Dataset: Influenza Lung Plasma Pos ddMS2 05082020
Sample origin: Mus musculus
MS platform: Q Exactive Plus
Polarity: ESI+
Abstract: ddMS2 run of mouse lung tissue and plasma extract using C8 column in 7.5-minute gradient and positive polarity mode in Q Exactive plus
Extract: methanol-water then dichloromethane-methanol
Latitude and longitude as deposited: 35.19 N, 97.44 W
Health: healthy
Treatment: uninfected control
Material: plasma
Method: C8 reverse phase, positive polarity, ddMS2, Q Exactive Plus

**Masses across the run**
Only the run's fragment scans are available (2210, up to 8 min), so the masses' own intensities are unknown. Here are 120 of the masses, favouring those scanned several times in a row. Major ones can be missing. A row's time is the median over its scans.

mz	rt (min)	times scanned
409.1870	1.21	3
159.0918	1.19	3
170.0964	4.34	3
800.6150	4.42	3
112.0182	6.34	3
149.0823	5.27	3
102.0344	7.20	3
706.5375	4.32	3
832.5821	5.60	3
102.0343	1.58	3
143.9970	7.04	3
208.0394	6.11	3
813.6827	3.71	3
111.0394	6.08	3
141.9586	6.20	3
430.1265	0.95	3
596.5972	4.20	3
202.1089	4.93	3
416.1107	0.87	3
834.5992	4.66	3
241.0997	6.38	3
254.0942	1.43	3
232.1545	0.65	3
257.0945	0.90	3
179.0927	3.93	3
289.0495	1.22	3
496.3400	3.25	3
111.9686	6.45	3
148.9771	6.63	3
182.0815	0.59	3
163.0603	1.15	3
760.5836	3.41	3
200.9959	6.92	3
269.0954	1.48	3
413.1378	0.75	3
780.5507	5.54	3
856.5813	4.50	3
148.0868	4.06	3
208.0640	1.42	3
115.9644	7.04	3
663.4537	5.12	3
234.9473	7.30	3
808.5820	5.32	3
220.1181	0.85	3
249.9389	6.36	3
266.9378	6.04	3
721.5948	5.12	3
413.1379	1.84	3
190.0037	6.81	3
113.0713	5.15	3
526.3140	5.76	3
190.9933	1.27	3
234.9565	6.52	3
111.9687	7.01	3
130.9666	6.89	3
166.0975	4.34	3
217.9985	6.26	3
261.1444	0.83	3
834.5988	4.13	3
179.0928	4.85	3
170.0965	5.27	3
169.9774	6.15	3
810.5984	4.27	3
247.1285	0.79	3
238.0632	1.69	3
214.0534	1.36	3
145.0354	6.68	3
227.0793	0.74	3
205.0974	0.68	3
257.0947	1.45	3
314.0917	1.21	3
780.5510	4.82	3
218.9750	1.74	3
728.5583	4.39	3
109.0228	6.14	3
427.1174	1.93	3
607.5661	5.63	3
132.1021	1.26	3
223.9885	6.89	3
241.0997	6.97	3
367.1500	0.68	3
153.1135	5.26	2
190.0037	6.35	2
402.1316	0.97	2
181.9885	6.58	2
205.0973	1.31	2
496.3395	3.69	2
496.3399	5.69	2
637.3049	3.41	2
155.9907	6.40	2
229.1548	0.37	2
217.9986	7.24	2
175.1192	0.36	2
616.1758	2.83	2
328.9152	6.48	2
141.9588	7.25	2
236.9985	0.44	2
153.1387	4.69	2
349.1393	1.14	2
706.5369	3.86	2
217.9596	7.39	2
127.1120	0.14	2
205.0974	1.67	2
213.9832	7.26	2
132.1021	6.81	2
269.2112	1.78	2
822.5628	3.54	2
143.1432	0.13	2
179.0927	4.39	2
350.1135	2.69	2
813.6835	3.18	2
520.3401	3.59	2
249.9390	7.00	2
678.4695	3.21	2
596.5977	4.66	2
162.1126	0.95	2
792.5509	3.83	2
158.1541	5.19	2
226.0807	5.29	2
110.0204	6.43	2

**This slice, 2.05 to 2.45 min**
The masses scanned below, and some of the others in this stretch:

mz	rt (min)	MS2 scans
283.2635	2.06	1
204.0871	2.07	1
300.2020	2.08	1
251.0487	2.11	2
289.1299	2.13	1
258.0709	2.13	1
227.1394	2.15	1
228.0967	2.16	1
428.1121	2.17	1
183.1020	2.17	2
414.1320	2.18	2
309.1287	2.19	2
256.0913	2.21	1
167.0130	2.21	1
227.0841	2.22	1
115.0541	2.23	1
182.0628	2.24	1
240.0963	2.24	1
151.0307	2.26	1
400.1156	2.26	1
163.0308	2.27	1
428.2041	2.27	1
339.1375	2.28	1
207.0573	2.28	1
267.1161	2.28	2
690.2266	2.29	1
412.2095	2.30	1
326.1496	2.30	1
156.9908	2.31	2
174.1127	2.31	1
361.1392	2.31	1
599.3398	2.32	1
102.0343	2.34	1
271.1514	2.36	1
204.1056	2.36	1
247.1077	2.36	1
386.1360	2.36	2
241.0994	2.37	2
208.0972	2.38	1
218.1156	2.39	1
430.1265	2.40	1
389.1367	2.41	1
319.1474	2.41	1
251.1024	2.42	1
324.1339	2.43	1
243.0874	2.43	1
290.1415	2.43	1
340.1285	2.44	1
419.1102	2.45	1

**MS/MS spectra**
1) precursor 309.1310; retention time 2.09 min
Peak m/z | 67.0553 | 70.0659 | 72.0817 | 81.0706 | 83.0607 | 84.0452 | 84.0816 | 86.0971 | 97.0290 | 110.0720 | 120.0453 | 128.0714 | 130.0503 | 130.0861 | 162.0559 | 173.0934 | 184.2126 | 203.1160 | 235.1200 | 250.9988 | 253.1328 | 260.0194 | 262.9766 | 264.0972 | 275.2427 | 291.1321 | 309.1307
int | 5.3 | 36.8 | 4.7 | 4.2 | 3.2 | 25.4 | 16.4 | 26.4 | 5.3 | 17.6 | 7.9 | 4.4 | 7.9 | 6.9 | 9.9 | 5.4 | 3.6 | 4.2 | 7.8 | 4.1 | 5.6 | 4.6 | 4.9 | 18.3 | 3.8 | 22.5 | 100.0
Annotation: Candidate ion formulas, none certain: C12H17N6O4+, score 0.18. Low-mass fragments fit 173.0934 C7H13N2O3+, 130.0503 C5H8NO3+, 128.0714 C6H10NO2+, 110.0720 C5H8N3+, 97.0290 C5H5O2+, 86.0971 C5H12N+, 84.0816 C5H10N+, 84.0452 C4H6NO+, 83.0607 C4H7N2+, 81.0706 C6H9+, 72.0817 C4H10N+, 70.0659 C4H8N+, 67.0553 C5H7+. Possible markers: 110.0720 (histidine immonium), 86.0971 (leucine or isoleucine immonium), 84.0816 (lysine or pipecolate immonium).

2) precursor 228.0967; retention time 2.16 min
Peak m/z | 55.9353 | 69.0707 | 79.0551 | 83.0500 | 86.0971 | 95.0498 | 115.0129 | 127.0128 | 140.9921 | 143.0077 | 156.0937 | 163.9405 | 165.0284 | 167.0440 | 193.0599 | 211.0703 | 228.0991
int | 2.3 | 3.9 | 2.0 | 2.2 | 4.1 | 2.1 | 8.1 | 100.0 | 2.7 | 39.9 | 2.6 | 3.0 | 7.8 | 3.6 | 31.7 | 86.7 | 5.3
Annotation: Precursor loses NH3 to 211.0703, H2O + NH3 to 193.0599.

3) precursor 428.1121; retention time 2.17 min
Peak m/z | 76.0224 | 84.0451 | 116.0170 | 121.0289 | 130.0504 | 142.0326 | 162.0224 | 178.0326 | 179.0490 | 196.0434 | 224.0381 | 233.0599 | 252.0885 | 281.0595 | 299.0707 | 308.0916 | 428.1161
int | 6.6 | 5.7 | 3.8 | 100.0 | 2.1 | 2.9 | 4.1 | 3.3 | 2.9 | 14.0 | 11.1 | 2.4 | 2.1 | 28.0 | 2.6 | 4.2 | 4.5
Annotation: Candidate ion formulas, none certain: C17H22N3O8S+, score 0.74. If right, neutral C17H21N3O8S, [M+H]+. Under C17H22N3O8S+: fragment formulas: 308.0916 C10H18N3O6S+, 281.0595 C12H13N2O4S+, 196.0434 C9H10NO2S+, 162.0224 C5H8NO3S+, 121.0289 C7H5O2+, 84.0451 C4H6NO+, 76.0224 C2H6NS+.

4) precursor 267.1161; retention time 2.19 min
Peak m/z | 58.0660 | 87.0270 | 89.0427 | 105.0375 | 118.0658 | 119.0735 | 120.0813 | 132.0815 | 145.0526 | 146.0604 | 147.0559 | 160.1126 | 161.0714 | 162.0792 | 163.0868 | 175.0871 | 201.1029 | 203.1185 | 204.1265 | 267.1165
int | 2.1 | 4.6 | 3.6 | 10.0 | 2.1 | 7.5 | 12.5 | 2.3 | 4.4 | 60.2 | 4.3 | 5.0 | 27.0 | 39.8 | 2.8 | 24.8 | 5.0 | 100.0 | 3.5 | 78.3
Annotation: Ion C13H19N2O2S+, likely [M+H]+ of C13H18N2O2S; structure open. Estimated probability 0.74. Class: Benzene and substituted derivatives. This scan alone may not settle the call.
Peaks:
- 267.1165 C13H19N2O2S+ (precursor)
- 203.1185 C12H15N2O+ (CH4OS lost)
- 201.1029 C12H13N2O+
- 175.0871 C10H11N2O+ (C3H8OS lost)
- 162.0792 C9H10N2O+•
- 161.0714 C9H9N2O+ (C4H10OS lost)
- 160.1126 C11H14N+ (C2H5NO2S lost)
- 147.0559 C8H7N2O+ (C5H12OS lost)
- 146.0604 C9H8NO+ (C4H11NOS lost)
- 120.0813 C8H10N+ (C5H9NO2S lost)
- 105.0375 C4H9OS+ (C9H10N2O lost)
- 87.0270 C4H7S+ (C9H12N2O2 lost)

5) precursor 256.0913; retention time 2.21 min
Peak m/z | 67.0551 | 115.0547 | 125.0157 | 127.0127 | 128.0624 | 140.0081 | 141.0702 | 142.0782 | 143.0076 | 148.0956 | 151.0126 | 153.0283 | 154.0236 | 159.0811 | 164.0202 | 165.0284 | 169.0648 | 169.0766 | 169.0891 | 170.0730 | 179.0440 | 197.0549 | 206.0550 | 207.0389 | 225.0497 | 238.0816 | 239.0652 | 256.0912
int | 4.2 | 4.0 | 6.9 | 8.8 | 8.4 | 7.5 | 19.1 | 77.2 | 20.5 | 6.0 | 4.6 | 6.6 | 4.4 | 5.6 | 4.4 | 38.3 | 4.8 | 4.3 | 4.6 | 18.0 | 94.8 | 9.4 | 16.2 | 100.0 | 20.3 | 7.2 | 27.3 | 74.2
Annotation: Precursor loses NH3 to 239.0652, CH5N to 225.0497, C3H9NO2 to 165.0284. Low-mass fragments fit 141.0702 C11H9+.

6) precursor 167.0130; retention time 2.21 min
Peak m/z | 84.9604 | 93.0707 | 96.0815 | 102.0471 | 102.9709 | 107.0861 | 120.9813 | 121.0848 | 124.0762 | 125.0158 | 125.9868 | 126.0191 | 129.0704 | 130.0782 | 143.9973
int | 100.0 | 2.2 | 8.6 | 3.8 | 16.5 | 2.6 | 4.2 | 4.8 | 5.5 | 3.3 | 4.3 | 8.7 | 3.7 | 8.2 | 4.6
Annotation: Likely inorganic or metal-containing ion. Estimated probability 0.80.

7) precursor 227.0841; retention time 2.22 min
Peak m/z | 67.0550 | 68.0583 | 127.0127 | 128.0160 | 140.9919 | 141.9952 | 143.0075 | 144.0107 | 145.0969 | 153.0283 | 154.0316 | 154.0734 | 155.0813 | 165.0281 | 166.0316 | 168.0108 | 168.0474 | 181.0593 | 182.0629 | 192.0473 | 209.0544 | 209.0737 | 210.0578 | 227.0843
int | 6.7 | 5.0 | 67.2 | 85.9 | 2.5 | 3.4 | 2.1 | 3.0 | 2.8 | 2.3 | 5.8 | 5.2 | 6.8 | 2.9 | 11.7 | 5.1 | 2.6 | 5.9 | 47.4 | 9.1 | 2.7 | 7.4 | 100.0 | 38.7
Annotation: Reads as iron adduct ion (FeC9H19N2O+). Estimated probability 0.84.

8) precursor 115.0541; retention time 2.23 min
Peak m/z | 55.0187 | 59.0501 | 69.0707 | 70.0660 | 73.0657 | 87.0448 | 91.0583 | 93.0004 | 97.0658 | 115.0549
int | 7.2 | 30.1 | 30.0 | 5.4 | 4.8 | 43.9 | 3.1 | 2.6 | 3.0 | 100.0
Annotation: No annotation.

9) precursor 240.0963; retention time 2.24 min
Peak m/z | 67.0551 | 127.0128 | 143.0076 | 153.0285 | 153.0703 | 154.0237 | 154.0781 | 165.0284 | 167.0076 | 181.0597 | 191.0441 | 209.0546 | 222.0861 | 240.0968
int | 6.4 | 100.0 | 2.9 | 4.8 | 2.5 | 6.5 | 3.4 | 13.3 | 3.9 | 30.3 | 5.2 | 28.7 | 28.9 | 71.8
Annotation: Composition C13H17ClNO+; not identified further. What was isolated is the M+2 isotope of that ion.

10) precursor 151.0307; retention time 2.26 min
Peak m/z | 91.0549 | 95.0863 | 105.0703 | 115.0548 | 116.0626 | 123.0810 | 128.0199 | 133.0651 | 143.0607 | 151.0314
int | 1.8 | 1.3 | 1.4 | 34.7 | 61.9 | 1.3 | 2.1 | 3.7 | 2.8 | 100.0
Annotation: Composition C9H8Cl+; not identified further. This scan alone may not settle the call. Estimated probability 0.97.
Peaks:
- 151.0314 C9H8Cl+ (precursor)
- 116.0626 C9H8+•
- 115.0548 C9H7+ (HCl lost)

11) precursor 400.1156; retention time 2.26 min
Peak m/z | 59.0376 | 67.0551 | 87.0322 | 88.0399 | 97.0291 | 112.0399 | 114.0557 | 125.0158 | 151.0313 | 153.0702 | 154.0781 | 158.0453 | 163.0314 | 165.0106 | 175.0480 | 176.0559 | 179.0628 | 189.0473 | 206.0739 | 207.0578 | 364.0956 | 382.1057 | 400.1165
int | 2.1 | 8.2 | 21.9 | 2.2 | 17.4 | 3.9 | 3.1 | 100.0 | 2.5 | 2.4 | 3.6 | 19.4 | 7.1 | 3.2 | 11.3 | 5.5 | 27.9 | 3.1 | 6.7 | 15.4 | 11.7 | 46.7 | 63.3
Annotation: Ion formula probably C18H23ClNO7+. Estimated probability 0.66.
Structure candidates for C18H22ClNO7 [M+H]+, most likely first:
- O=C(NC1(c2ccccc2Cl)CCCCC1=O)C1OC(O)C(O)C(O)C1O (in silico) (8%)
- O=C(O)C1OC(NC2(c3ccccc3Cl)CCCCC2=O)C(O)C(O)C1O (in silico) (3%)
- not listed (89%)
Peaks:
- 400.1165 C18H23ClNO7+ (precursor)
- 382.1057 C18H21ClNO6+ (H2O lost)
- 364.0956 C18H19ClNO5+ (2 H2O lost)
- 207.0578 C12H12ClO+ (C6H11NO6 lost)
- 206.0739 C12H13ClN+ (C6H10O7 lost)
- 179.0628 C11H12Cl+
- 176.0559 C6H10NO5+
- 163.0314 C10H8Cl+
- 158.0453 C6H8NO4+
- 125.0158 C7H6Cl+
- 97.0291 C5H5O2+
- 67.0551 C5H7+

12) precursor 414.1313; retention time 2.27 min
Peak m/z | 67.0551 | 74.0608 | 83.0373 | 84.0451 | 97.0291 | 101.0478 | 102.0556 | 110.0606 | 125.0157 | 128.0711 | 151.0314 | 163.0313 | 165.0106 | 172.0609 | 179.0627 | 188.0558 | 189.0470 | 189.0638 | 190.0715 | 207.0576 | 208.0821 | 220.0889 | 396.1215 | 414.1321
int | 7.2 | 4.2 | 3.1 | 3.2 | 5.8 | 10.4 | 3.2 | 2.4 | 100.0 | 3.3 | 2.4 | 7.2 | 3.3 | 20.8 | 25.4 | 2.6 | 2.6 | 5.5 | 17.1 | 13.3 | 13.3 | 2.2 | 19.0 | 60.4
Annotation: Ion C19H25ClNO7+, likely [M+H]+ of C19H24ClNO7; structure open. Estimated probability 0.75.
Peaks:
- 414.1321 C19H25ClNO7+ (precursor)
- 396.1215 C19H23ClNO6+ (H2O lost)
- 208.0821 C7H14NO6+
- 207.0576 C12H12ClO+
- 190.0715 C7H12NO5+
- 179.0627 C11H12Cl+
- 172.0609 C7H10NO4+
- 163.0313 C10H8Cl+
- 125.0157 C7H6Cl+
- 97.0291 C5H5O2+
- 74.0608 C3H8NO+
- 67.0551 C5H7+

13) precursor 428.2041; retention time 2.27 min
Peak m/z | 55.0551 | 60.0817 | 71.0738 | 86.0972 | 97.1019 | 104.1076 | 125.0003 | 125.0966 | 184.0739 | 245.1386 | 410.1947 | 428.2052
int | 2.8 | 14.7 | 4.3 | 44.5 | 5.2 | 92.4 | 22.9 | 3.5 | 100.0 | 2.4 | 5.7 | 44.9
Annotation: Likely the lipid LPC 9:1;O2 (C17H34NO9P, [M+H]+). Estimated probability 0.78.
Peaks:
- 428.2052 C17H35NO9P+ (precursor)
- 410.1947 C17H33NO8P+ (H2O lost)
- 184.0739 C5H15NO4P+
- 125.0003 C2H6O4P+
- 104.1076 C5H14NO+
- 97.1019 C7H13+
- 86.0972 C5H12N+
- 60.0817 C3H10N+

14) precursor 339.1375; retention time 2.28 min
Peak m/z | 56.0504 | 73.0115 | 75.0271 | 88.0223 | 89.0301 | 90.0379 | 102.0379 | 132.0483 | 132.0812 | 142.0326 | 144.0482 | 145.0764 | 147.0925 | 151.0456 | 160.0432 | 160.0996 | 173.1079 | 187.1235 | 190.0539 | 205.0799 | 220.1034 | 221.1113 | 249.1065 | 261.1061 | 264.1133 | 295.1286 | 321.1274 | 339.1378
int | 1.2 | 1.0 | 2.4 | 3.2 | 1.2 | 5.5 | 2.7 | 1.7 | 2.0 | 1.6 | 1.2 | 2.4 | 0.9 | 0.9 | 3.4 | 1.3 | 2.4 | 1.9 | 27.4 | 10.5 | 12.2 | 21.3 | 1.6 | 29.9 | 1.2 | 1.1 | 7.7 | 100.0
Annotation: Candidate ion formulas, none certain: C16H23N2O4S+, score 0.80. If right, neutral C16H22N2O4S, [M+H]+. Under C16H23N2O4S+: fragment formulas: 321.1274 C16H21N2O3S+, 261.1061 C14H17N2OS+, 249.1065 C13H17N2OS+, 221.1113 C12H17N2S+, 205.0799 C11H13N2S+, 190.0539 C7H12NO3S+, 187.1235 C12H15N2+, 173.1079 C11H13N2+, 160.0432 C6H10NO2S+, 145.0764 C9H9N2+, 144.0482 C6H10NOS+, 142.0326 C6H8NOS+, 132.0812 C9H10N+, 132.0483 C5H10NOS+, 102.0379 C4H8NS+, 90.0379 C3H8NS+, 88.0223 C3H6NS+, 75.0271 C3H7S+, 56.0504 C3H6N+.

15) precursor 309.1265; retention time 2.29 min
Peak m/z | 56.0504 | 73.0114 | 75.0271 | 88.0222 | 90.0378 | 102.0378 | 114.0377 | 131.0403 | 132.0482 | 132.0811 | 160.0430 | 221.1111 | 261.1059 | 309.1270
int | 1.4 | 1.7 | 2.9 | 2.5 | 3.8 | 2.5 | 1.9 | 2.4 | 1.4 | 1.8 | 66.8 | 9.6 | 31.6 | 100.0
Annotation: Ion formula probably C15H21N2O3S+. Estimated probability 0.59.
Peaks:
- 309.1270 C15H21N2O3S+ (precursor)
- 221.1111 C12H17N2S+ (C3H4O3 lost)
- 160.0430 C6H10NO2S+ (C9H11NO lost)
- 90.0378 C3H8NS+
- 75.0271 C3H7S+

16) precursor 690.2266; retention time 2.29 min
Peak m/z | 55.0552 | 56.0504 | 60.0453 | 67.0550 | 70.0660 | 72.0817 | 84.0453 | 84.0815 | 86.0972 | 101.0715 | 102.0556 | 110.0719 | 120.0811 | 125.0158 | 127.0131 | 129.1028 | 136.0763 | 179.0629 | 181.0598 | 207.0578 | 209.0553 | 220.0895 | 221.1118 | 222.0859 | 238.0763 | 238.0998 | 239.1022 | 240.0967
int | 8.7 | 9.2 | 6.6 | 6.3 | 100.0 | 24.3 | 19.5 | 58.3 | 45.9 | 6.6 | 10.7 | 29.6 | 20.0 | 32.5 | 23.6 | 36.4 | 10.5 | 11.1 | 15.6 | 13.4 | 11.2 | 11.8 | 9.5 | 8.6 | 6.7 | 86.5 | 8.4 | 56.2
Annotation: Low-mass fragments fit 136.0763 C8H10NO+, 129.1028 C6H13N2O+, 120.0811 C8H10N+, 110.0719 C5H8N3+, 102.0556 C4H8NO2+, 101.0715 C4H9N2O+, 86.0972 C5H12N+, 84.0815 C5H10N+, 84.0453 C4H6NO+, 72.0817 C4H10N+, 70.0660 C4H8N+, 67.0550 C5H7+, 60.0453 C2H6NO+, 56.0504 C3H6N+, 55.0552 C4H7+. Possible markers: 120.0811 (phenylalanine immonium), 110.0719 (histidine immonium), 86.0972 (leucine or isoleucine immonium).

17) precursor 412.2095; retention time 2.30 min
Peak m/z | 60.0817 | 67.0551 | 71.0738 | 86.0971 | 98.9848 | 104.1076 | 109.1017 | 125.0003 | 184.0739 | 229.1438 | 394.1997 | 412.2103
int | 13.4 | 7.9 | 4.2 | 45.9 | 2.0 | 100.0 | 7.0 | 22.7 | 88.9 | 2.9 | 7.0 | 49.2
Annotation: Tentatively the lipid LPC 9:1;O (C17H34NO8P, [M+H]+). Estimated probability 0.76.
Peaks:
- 412.2103 C17H35NO8P+ (precursor)
- 394.1997 C17H33NO7P+ (H2O lost)
- 184.0739 C5H15NO4P+
- 125.0003 C2H6O4P+
- 109.1017 C8H13+
- 104.1076 C5H14NO+
- 86.0971 C5H12N+
- 67.0551 C5H7+
- 60.0817 C3H10N+

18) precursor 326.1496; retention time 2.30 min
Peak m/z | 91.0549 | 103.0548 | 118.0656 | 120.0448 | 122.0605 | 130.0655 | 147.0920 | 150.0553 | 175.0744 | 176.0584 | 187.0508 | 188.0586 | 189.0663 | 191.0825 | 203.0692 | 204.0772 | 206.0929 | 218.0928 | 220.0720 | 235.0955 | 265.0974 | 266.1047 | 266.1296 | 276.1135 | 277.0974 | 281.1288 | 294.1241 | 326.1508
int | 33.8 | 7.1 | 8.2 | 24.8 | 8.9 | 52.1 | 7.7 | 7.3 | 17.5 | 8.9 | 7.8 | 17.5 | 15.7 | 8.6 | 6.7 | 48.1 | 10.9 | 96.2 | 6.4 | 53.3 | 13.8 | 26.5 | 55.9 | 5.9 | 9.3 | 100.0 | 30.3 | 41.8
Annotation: Ion formula probably C18H20N3O3+. This scan alone may not settle the call. Estimated probability 0.74.
Peaks:
- 326.1508 C18H20N3O3+ (precursor)
- 276.1135 C17H14N3O+
- 266.1296 C16H16N3O+ (C2H4O2 lost)
- 235.0955 C11H13N3O3+•
- 220.0720 C10H10N3O3+ (C8H10 lost)
- 218.0928 C11H12N3O2+ (C7H8O lost)
- 206.0929 C10H12N3O2+ (C8H8O lost)
- 204.0772 C10H10N3O2+ (C8H10O lost)
- 191.0825 C10H11N2O2+ (C8H9NO lost)
- 189.0663 C10H9N2O2+ (C8H11NO lost)
- 188.0586 C10H8N2O2+•
- 187.0508 C10H7N2O2+ (C8H13NO lost)
- 175.0744 C9H9N3O+•
- 150.0553 C8H8NO2+ (C10H12N2O lost)
- 147.0920 C9H11N2+ (C9H9NO3 lost)
- 130.0655 C9H8N+ (C9H12N2O3 lost)
- 122.0605 C7H8NO+
- 120.0448 C7H6NO+
- 118.0656 C8H8N+
- 103.0548 C8H7+
- 91.0549 C7H7+

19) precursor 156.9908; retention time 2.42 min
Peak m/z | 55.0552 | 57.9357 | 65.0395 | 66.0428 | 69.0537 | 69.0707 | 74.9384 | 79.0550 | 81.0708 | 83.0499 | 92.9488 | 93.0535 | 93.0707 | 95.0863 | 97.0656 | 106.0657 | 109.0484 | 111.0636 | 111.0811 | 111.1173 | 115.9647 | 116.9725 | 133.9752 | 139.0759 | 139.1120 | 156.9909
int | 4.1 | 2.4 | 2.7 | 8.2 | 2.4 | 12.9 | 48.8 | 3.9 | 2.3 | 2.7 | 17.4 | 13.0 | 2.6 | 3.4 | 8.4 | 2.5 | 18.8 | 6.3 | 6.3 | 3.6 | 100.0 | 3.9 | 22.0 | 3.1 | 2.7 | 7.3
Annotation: Likely inorganic or metal-containing ion. Estimated probability 0.80.

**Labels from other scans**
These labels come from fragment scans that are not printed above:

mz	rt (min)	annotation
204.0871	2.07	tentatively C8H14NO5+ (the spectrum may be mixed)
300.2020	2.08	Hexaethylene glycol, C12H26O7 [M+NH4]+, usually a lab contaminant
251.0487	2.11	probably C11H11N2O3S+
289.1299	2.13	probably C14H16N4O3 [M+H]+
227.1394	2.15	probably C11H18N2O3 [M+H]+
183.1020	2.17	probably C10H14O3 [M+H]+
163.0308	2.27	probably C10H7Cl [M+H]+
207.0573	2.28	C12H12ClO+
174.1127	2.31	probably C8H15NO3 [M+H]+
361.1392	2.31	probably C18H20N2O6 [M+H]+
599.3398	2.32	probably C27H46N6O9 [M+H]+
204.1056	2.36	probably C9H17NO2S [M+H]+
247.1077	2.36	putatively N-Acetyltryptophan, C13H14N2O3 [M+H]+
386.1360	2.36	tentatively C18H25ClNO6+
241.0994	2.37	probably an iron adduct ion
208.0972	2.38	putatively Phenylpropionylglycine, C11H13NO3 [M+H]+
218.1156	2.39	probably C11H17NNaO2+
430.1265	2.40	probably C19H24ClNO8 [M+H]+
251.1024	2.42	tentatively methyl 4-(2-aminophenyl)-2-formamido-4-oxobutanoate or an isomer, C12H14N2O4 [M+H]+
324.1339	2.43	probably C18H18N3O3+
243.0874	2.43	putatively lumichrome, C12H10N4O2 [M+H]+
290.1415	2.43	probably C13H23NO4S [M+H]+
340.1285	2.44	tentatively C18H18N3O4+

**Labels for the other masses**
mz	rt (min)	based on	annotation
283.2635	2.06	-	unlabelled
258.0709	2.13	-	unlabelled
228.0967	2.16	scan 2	unlabelled
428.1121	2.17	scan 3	unlabelled
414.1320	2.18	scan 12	probably C19H24ClNO7 [M+H]+
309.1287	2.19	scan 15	tentatively C15H21N2O3S+
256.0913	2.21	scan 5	unlabelled
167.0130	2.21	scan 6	probably an inorganic or metal-containing ion
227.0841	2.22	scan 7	probably an iron adduct ion
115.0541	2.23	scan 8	unlabelled
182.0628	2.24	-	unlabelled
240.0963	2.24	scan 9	perhaps an isotope peak of C13H17ClNO+
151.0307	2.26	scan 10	probably C9H8Cl+
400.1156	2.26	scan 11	tentatively C18H23ClNO7+
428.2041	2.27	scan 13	likely LPC 9:1;O2, C17H34NO9P [M+H]+
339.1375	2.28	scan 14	unlabelled
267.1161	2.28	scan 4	probably C13H18N2O2S [M+H]+
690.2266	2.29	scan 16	unlabelled
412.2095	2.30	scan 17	tentatively LPC 9:1;O, C17H34NO8P [M+H]+
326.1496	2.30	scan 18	tentatively C18H20N3O3+
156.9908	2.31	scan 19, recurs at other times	probably an inorganic or metal-containing ion (perhaps background, or a peak's tail)
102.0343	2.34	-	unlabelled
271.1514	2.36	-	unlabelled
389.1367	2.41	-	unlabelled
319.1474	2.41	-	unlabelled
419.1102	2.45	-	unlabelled